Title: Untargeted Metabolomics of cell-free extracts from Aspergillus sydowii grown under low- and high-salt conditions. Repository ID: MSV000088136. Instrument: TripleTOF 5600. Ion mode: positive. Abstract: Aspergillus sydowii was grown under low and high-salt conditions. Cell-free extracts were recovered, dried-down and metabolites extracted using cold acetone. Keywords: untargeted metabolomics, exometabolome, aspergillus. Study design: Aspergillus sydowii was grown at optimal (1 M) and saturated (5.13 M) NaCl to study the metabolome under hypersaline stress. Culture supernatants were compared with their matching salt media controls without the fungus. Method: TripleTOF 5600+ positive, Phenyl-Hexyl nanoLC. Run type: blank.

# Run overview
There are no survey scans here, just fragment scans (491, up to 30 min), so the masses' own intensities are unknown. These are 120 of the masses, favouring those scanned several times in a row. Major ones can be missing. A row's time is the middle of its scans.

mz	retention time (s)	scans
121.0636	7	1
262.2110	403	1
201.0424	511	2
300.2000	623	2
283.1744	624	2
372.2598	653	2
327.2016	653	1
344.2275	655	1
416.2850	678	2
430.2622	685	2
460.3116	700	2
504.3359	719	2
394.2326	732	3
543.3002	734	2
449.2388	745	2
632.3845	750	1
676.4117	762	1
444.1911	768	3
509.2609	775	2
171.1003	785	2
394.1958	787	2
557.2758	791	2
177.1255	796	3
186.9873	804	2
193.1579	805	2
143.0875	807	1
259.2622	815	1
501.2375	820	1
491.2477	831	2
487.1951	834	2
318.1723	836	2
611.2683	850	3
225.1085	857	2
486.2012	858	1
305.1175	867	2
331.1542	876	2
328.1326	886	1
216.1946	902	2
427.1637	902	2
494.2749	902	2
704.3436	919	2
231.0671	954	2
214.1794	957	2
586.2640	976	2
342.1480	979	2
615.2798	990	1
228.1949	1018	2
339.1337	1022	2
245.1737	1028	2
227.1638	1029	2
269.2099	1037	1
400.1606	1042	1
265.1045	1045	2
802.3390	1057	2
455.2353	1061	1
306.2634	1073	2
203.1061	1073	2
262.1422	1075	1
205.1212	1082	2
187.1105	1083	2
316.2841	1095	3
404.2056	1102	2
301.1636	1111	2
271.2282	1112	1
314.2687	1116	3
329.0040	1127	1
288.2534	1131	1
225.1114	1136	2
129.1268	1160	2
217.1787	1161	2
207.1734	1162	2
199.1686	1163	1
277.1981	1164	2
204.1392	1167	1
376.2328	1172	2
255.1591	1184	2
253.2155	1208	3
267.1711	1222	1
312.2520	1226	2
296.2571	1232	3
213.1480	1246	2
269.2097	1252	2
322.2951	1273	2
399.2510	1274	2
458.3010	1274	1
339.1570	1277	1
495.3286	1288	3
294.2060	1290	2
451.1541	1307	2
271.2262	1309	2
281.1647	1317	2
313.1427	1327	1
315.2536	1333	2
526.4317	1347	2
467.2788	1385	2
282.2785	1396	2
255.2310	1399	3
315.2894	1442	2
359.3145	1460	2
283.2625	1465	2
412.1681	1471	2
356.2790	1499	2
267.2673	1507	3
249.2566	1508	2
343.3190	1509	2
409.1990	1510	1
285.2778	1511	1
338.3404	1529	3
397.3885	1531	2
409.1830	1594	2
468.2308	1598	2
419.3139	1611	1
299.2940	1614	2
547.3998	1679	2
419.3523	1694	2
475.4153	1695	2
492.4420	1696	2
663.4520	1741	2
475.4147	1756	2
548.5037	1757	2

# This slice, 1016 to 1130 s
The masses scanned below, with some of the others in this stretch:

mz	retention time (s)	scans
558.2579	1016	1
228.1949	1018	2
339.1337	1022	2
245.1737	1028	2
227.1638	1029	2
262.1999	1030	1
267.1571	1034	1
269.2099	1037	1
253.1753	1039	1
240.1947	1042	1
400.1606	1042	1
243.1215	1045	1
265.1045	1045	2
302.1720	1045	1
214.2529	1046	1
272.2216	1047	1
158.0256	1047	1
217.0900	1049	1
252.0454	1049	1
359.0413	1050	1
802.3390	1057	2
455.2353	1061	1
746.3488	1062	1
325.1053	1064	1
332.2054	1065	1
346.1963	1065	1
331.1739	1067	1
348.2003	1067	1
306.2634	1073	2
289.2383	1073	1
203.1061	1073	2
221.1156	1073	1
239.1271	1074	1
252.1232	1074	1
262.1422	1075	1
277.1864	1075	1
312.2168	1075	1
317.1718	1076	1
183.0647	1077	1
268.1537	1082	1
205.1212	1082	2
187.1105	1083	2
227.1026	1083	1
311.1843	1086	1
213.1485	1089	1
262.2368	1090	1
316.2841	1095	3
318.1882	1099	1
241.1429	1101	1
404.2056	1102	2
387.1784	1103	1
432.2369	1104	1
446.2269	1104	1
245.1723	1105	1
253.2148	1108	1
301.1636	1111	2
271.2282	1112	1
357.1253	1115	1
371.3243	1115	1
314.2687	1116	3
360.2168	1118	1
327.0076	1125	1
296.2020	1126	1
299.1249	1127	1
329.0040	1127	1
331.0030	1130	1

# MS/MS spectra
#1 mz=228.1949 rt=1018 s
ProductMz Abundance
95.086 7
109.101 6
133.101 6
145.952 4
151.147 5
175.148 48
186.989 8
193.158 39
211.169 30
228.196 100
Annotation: Ion formula C13H26NO2+; adduct and structure open. Confidence 1.00. Class: Fatty Acyls.
Annotated peaks: 95.086 C7H11+; 109.101 C8H13+; 133.101 C10H13+; 151.147 C11H19+; 175.148 C13H19+; 193.158 C13H21O+; 211.169 C13H23O2+; 228.196 precursor

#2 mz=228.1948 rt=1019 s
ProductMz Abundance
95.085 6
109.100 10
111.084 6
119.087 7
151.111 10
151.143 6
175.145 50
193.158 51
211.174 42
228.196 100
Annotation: Ion formula C13H26NO2+; adduct and structure open. This scan alone may not settle the call.

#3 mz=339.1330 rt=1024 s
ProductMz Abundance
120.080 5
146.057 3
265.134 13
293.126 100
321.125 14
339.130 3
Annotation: Ion C19H19N2O4+, likely [M+H]+ of C19H18N2O4; structure open. Confidence 0.98. Class: Carboxylic acids and derivatives.
Annotated peaks: 120.080 C8H10N+; 265.134 C17H17N2O+; 293.126 C18H17N2O2+; 321.125 C19H17N2O3+
Structure candidates for C19H18N2O4 [M+H]+, most likely first: O=C(O)C(Cc1ccccc1)N1C(=O)NC(Cc2ccccc2)C1=O, p=0.48; something else, p=0.52

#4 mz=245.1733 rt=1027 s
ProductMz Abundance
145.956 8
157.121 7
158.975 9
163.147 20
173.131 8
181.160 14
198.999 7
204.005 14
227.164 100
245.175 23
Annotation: Ion C13H25O4+, likely [M+H]+ of C13H24O4; structure open. Confidence 0.95. Class: Fatty Acyls.
Annotated peaks: 157.121 C9H17O2+; 163.147 C12H19+; 173.131 C13H17+; 181.160 C12H21O+; 227.164 C13H23O3+; 245.175 precursor

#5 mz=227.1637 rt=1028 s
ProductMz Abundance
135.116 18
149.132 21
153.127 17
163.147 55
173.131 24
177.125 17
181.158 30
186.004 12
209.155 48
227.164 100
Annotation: Appears at about the same time as scan 4, and together they fit one molecule, C13H24O4, as [M+H]+ there and [M+H-H2O]+ here. The ion is then C13H23O3+.
Annotated peaks: 135.116 C10H15+; 149.132 C11H17+; 153.127 C10H17O+; 163.147 C12H19+; 173.131 C13H17+; 181.158 C12H21O+; 209.155 C13H21O2+; 227.164 precursor

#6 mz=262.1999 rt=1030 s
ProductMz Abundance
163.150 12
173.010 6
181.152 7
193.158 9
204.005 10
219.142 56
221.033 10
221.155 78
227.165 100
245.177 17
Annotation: Elutes with scan 4, and together they fit one molecule, C13H24O4, as [M+H]+ there and [M+NH4]+ here. The ion is then C13H28NO4+.

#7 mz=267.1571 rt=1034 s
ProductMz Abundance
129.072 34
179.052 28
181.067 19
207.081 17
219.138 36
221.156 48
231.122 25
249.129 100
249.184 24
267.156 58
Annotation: Ion formula C13H24NaO4+; adduct and structure open. This ion alone may not settle the call.

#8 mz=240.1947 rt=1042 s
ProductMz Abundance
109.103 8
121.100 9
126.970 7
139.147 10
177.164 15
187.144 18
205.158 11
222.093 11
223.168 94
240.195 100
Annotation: Ion formula C14H26NO2+; adduct and structure open. Confidence 0.92.
Annotated peaks: 109.103 C8H13+; 121.100 C9H13+; 139.147 C10H19+; 177.164 C13H21+; 205.158 C14H21O+; 223.168 C14H23O2+; 240.195 precursor

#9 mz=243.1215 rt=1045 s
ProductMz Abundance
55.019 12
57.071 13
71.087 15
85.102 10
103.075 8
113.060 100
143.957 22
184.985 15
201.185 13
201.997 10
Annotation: Ranked ion formulas (unconfirmed): C12H19O5+, score 0.37. Fragments with one fitting formula: 85.102 C6H13+, 71.087 C5H11+, 57.071 C4H9+, 55.019 C3H3O+.

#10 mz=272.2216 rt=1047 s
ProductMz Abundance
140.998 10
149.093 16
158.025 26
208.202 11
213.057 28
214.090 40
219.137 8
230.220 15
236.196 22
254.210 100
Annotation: Ion C15H30NO3+, likely [M+H]+ of C15H29NO3; structure open.

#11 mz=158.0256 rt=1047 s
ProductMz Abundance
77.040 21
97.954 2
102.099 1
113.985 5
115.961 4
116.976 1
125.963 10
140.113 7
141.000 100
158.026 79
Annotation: Ion formula C6H8NO2S+; adduct and structure open. Confidence 0.99.
Annotated peaks: 77.040 C6H5+; 141.000 C6H5O2S+; 158.026 precursor

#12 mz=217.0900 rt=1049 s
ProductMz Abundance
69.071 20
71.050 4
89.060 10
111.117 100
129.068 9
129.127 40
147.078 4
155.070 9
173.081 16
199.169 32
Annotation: Fragments with one fitting formula: 111.117 C8H15+, 89.060 C4H9O2+, 69.071 C5H9+.

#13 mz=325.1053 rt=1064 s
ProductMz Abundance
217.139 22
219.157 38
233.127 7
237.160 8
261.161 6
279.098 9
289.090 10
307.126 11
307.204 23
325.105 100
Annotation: Mass differences fit CH2O2 to 279.098.

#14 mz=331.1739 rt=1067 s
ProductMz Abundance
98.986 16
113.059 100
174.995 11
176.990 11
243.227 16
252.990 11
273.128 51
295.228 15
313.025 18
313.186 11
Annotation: Ranked ion formulas (unconfirmed): C15H28N2O4P+, score 0.12.

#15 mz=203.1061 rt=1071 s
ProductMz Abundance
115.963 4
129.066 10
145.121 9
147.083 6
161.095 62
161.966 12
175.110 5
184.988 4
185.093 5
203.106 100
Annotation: Ion formula C13H15O2+; adduct and structure open. This ion alone may not settle the call. Confidence 0.97.
Annotated peaks: 147.083 C10H11O+; 161.095 C11H13O+; 203.106 precursor

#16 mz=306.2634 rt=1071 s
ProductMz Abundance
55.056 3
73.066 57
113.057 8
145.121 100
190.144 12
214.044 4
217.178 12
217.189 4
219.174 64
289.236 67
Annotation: Ion formula C16H36NO4+; adduct and structure open. Confidence 0.95. Class: Organooxygen compounds.
Annotated peaks: 73.066 C4H9O+; 145.121 C8H17O2+; 190.144 C9H20NO3+; 289.236 C16H33O4+

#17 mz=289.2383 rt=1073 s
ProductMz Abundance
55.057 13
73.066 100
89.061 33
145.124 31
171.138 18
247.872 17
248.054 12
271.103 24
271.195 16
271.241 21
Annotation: Best ion formula, uncertain: C16H33O4+. This scan alone may not settle the call. Confidence 0.79.
Annotated peaks: 73.066 C4H9O+; 145.124 C8H17O2+; 171.138 C10H19O2+

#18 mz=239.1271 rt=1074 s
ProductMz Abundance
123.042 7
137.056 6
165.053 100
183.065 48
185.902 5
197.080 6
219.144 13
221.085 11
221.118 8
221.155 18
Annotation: Best ion formula, uncertain: C13H19O4+. This ion alone may not settle the call.

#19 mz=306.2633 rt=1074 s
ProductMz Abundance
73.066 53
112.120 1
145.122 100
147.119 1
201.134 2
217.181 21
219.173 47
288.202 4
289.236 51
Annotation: Ion formula C16H36NO4+; adduct and structure open. Confidence 0.95. Class: Organooxygen compounds.
Annotated peaks: 73.066 C4H9O+; 145.122 C8H17O2+; 217.181 C12H25O3+; 289.236 C16H33O4+

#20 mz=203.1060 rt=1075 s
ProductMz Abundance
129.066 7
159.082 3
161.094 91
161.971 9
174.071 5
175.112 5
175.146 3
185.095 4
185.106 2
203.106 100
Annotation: Ion formula C13H15O2+; adduct and structure open. This ion alone may not settle the call.

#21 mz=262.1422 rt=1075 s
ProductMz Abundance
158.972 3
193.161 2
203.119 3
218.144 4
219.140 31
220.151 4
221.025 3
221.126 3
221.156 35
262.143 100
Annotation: Best ion formula, uncertain: C15H20NO3+.

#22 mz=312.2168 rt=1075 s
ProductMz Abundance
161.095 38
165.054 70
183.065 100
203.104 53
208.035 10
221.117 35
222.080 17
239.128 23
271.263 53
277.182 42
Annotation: Ion C17H30NO4+, likely [M+NH4]+ of C17H26O4; structure open. Confidence 0.96.
Annotated peaks: 161.095 C11H13O+; 165.054 C9H9O3+; 183.065 C9H11O4+; 239.128 C13H19O4+; 277.182 C17H25O3+

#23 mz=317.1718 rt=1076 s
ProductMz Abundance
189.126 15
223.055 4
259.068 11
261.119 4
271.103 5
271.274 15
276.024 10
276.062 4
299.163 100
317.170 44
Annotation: Elutes with scan 22, and the two masses fit one molecule, C17H26O4, as [M+NH4]+ there and [M+Na]+ here. The ion is then C17H26NaO4+.
Annotated peaks: 299.163 C17H24NaO3+; 317.170 precursor

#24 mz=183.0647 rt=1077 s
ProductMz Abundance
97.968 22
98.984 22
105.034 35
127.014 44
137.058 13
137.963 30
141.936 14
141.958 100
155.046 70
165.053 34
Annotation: Best ion formula, uncertain: C9H11O4+. This scan alone may not settle the call.

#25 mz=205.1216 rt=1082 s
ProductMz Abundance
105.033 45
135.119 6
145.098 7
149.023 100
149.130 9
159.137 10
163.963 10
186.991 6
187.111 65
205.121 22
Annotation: Best ion formula, uncertain: C13H17O2+.

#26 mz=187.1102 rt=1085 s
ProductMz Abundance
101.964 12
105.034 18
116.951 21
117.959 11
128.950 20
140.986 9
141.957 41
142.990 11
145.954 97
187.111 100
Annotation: Best ion formula, uncertain: C13H15O+. This spectrum alone may not be enough to confirm it. Some main peaks are unassigned, so the spectrum may be mixed.

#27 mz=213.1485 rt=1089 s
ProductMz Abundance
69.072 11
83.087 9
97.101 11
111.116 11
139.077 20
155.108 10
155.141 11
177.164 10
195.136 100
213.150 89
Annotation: Best ion formula, uncertain: C12H21O3+. Confidence 0.86.
Annotated peaks: 69.072 C5H9+; 83.087 C6H11+; 97.101 C7H13+; 111.116 C8H15+; 139.077 C8H11O2+; 155.108 C9H15O2+; 195.136 C12H19O2+; 213.150 precursor

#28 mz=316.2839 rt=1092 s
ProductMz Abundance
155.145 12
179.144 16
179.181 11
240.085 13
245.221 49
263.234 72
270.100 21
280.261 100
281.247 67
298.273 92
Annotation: Mass differences fit H2O to 298.273, H2O + NH3 to 281.247.

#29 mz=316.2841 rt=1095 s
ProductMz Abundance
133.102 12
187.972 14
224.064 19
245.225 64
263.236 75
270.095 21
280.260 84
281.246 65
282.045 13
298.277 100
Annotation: Ion C18H38NO3+, likely [M+H]+ of C18H37NO3; structure open. Confidence 0.82.
Annotated peaks: 133.102 C10H13+; 245.225 C18H29+; 263.236 C18H31O+; 281.246 C18H33O2+; 298.277 C18H36NO2+

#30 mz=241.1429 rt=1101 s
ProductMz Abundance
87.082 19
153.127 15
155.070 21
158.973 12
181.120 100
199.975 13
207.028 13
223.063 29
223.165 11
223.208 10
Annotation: Unknown.

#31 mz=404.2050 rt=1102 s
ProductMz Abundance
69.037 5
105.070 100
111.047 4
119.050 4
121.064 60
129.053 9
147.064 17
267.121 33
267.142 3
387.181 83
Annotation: Ion C22H30NO6+, likely [M+NH4]+ of C22H26O6; structure open. Confidence 0.99.
Annotated peaks: 105.070 C8H9+; 121.064 C8H9O+; 129.053 C6H9O3+; 147.064 C6H11O4+; 267.121 C14H19O5+; 387.181 C22H27O6+
Structure candidates for C22H26O6 [M+NH4]+, most likely first: Cc1ccc(C2OC3COC(c4ccc(C)cc4)OC3C(C(O)CO)O2)cc1, p=0.47; Cc1cccc(C2OC3COC(c4cccc(C)c4)OC3C(C(O)CO)O2)c1, p=0.06; Cc1ccccc1C1OC2COC(c3ccccc3C)OC2C(C(O)CO)O1, p=0.05; Cc1ccc(C2OCC(C3OC(c4ccc(C)cc4)OC3C(O)CO)O2)cc1, p=0.04; something else, p=0.38

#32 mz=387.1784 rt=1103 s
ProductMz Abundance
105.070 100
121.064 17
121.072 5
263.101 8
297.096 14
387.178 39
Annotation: Appears at about the same time as scan 31, and the two masses fit one molecule, C22H26O6, as [M+NH4]+ there and [M+H]+ here. [M+H]+ of C22H26O6; best candidate, uncertain: Cc1ccc(C2OC3COC(c4ccc(C)cc4)OC3C(C(O)CO)O2)cc1. Confidence 0.60.
Annotated peaks: 105.070 C8H9+; 121.064 C8H9O+; 387.178 precursor
Structure candidates for C22H26O6 [M+H]+, most likely first: Cc1ccc(C2OC3COC(c4ccc(C)cc4)OC3C(C(O)CO)O2)cc1, p=0.60; something else, p=0.40

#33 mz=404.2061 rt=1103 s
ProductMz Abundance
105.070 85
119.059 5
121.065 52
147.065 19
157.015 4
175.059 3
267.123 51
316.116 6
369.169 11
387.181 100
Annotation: Comes out with scan 32, and the two masses fit one molecule, C22H26O6, as [M+H]+ there and [M+NH4]+ here. So this ion is probably C22H30NO6+.
Annotated peaks: 105.070 C8H9+; 121.065 C8H9O+; 147.065 C6H11O4+; 267.123 C14H19O5+; 316.116 C17H18NO5+; 369.169 C22H25O5+; 387.181 C22H27O6+
Structure candidates for C22H26O6 [M+NH4]+, most likely first: Cc1ccc(C2OC3COC(c4ccc(C)cc4)OC3C(C(O)CO)O2)cc1, p=0.47; Cc1cccc(C2OC3COC(c4cccc(C)c4)OC3C(C(O)CO)O2)c1, p=0.06; Cc1ccccc1C1OC2COC(c3ccccc3C)OC2C(C(O)CO)O1, p=0.05; Cc1ccc(C2OCC(C3OC(c4ccc(C)cc4)OC3C(O)CO)O2)cc1, p=0.04; something else, p=0.38

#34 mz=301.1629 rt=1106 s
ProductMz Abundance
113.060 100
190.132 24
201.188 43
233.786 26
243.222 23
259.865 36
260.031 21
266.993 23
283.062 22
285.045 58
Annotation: No annotation.

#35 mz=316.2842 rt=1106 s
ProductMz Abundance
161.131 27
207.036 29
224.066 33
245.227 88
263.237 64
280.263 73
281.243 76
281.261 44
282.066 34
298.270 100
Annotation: Ion formula C18H38NO3+; adduct and structure open.

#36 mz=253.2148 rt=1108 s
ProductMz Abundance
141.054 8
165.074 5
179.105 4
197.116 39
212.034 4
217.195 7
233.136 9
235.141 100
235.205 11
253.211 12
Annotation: Best ion formula, uncertain: C16H29O2+. This scan alone may not settle the call. Some main peaks are unassigned, so the spectrum may be mixed.

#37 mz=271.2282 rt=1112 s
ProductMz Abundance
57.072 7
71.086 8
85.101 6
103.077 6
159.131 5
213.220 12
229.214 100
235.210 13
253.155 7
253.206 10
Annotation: Best ion formula, uncertain: C16H31O3+. This scan alone may not settle the call. Confidence 0.57.
Annotated peaks: 71.086 C5H11+; 85.101 C6H13+; 103.077 C5H11O2+; 213.220 C14H29O+; 229.214 C14H29O2+

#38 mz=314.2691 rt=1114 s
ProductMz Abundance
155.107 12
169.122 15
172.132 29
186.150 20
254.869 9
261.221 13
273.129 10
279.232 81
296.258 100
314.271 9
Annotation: Ion formula C18H36NO3+; adduct and structure open. Confidence 0.99.
Annotated peaks: 155.107 C9H15O2+; 169.122 C10H17O2+; 172.132 C9H18NO2+; 186.150 C10H20NO2+; 261.221 C18H29O+; 279.232 C18H31O2+; 296.258 C18H34NO2+; 314.271 precursor

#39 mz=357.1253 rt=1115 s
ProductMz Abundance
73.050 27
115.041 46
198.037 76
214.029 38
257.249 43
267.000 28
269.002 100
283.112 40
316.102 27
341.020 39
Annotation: No annotation.

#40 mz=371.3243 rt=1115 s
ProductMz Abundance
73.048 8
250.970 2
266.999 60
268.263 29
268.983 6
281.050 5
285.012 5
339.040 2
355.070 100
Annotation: Likely siloxane background ion. Confidence 0.95.

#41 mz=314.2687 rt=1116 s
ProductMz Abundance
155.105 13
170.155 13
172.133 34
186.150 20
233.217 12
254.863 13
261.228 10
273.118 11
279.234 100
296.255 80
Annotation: Ion formula C18H36NO3+; adduct and structure open. Confidence 0.97.
Annotated peaks: 155.105 C9H15O2+; 170.155 C10H20NO+; 172.133 C9H18NO2+; 186.150 C10H20NO2+; 279.234 C18H31O2+

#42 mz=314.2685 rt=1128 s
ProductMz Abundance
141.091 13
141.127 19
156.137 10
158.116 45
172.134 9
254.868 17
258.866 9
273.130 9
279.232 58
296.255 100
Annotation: Ion formula C18H36NO3+; adduct and structure open. Confidence 0.94.
Annotated peaks: 141.091 C8H13O2+; 141.127 C9H17O+; 156.137 C9H18NO+; 158.116 C8H16NO2+; 172.134 C9H18NO2+; 279.232 C18H31O2+

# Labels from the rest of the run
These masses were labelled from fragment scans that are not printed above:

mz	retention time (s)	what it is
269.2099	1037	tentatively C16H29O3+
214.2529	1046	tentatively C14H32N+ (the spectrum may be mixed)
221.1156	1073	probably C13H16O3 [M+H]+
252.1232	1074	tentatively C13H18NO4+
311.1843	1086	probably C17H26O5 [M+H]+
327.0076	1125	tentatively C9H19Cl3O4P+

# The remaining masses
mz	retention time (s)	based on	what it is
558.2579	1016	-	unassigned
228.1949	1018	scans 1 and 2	C13H26NO2+
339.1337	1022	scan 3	probably C19H18N2O4 [M+H]+
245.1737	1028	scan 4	probably C13H24O4 [M+H]+
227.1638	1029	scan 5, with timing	probably [M+H-H2O]+ of the molecule that gives 245.1737 (C13H24O4)
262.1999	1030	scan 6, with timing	probably [M+NH4]+ of the molecule that gives 245.1737 (C13H24O4)
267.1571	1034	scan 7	probably C13H24NaO4+
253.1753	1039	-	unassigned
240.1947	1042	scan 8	C14H26NO2+
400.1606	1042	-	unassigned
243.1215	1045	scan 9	unassigned
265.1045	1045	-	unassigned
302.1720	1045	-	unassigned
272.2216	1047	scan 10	probably C15H29NO3 [M+H]+
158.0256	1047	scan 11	C6H8NO2S+
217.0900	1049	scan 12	unassigned
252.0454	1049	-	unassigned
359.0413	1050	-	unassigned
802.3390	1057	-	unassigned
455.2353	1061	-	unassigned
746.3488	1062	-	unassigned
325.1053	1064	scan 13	unassigned
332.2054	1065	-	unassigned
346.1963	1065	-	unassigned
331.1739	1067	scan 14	unassigned
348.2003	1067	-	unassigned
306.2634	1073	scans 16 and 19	C16H36NO4+
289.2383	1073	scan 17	tentatively C16H33O4+
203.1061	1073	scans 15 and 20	probably C13H15O2+
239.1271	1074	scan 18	tentatively C13H19O4+
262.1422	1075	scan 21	tentatively C15H20NO3+
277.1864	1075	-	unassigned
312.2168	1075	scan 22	probably C17H26O4 [M+NH4]+
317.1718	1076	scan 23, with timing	probably [M+Na]+ of the molecule that gives 312.2168 (C17H26O4)
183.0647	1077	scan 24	tentatively C9H11O4+
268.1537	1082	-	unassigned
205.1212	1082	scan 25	tentatively C13H17O2+
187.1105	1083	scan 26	tentatively C13H15O+ (the spectrum may be mixed)
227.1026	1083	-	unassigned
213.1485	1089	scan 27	tentatively C12H21O3+
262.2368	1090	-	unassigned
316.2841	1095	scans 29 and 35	probably C18H37NO3 [M+H]+
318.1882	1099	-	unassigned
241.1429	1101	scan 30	unassigned
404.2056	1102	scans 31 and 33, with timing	probably [M+NH4]+ of the molecule that gives 387.1784 (C22H26O6)
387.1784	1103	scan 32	tentatively Cc1ccc(C2OC3COC(c4ccc(C)cc4)OC3C(C(O)CO)O2)cc1, C22H26O6 [M+H]+
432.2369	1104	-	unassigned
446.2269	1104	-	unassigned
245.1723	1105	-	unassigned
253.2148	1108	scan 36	tentatively C16H29O2+ (the spectrum may be mixed)
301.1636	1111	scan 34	unassigned
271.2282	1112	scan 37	tentatively C16H31O3+
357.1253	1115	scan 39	unassigned
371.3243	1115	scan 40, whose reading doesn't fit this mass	unassigned
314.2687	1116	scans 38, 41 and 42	C18H36NO3+
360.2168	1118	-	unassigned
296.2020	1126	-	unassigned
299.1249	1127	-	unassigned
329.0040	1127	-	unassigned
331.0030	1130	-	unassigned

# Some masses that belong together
- At 1028 s, 3 masses probably come from one molecule, C13H24O4: 245.1737 [M+H]+, 262.1999 [M+NH4]+ and 227.1638 [M+H-H2O]+.
- At 1075 s, 2 masses probably come from one molecule, C17H26O4: 312.2168 [M+NH4]+ and 317.1718 [M+Na]+.
- At 1103 s, 2 masses probably come from one molecule, tentatively Cc1ccc(C2OC3COC(c4ccc(C)cc4)OC3C(C(O)CO)O2)cc1 (C22H26O6): 387.1784 [M+H]+ and 404.2056 [M+NH4]+.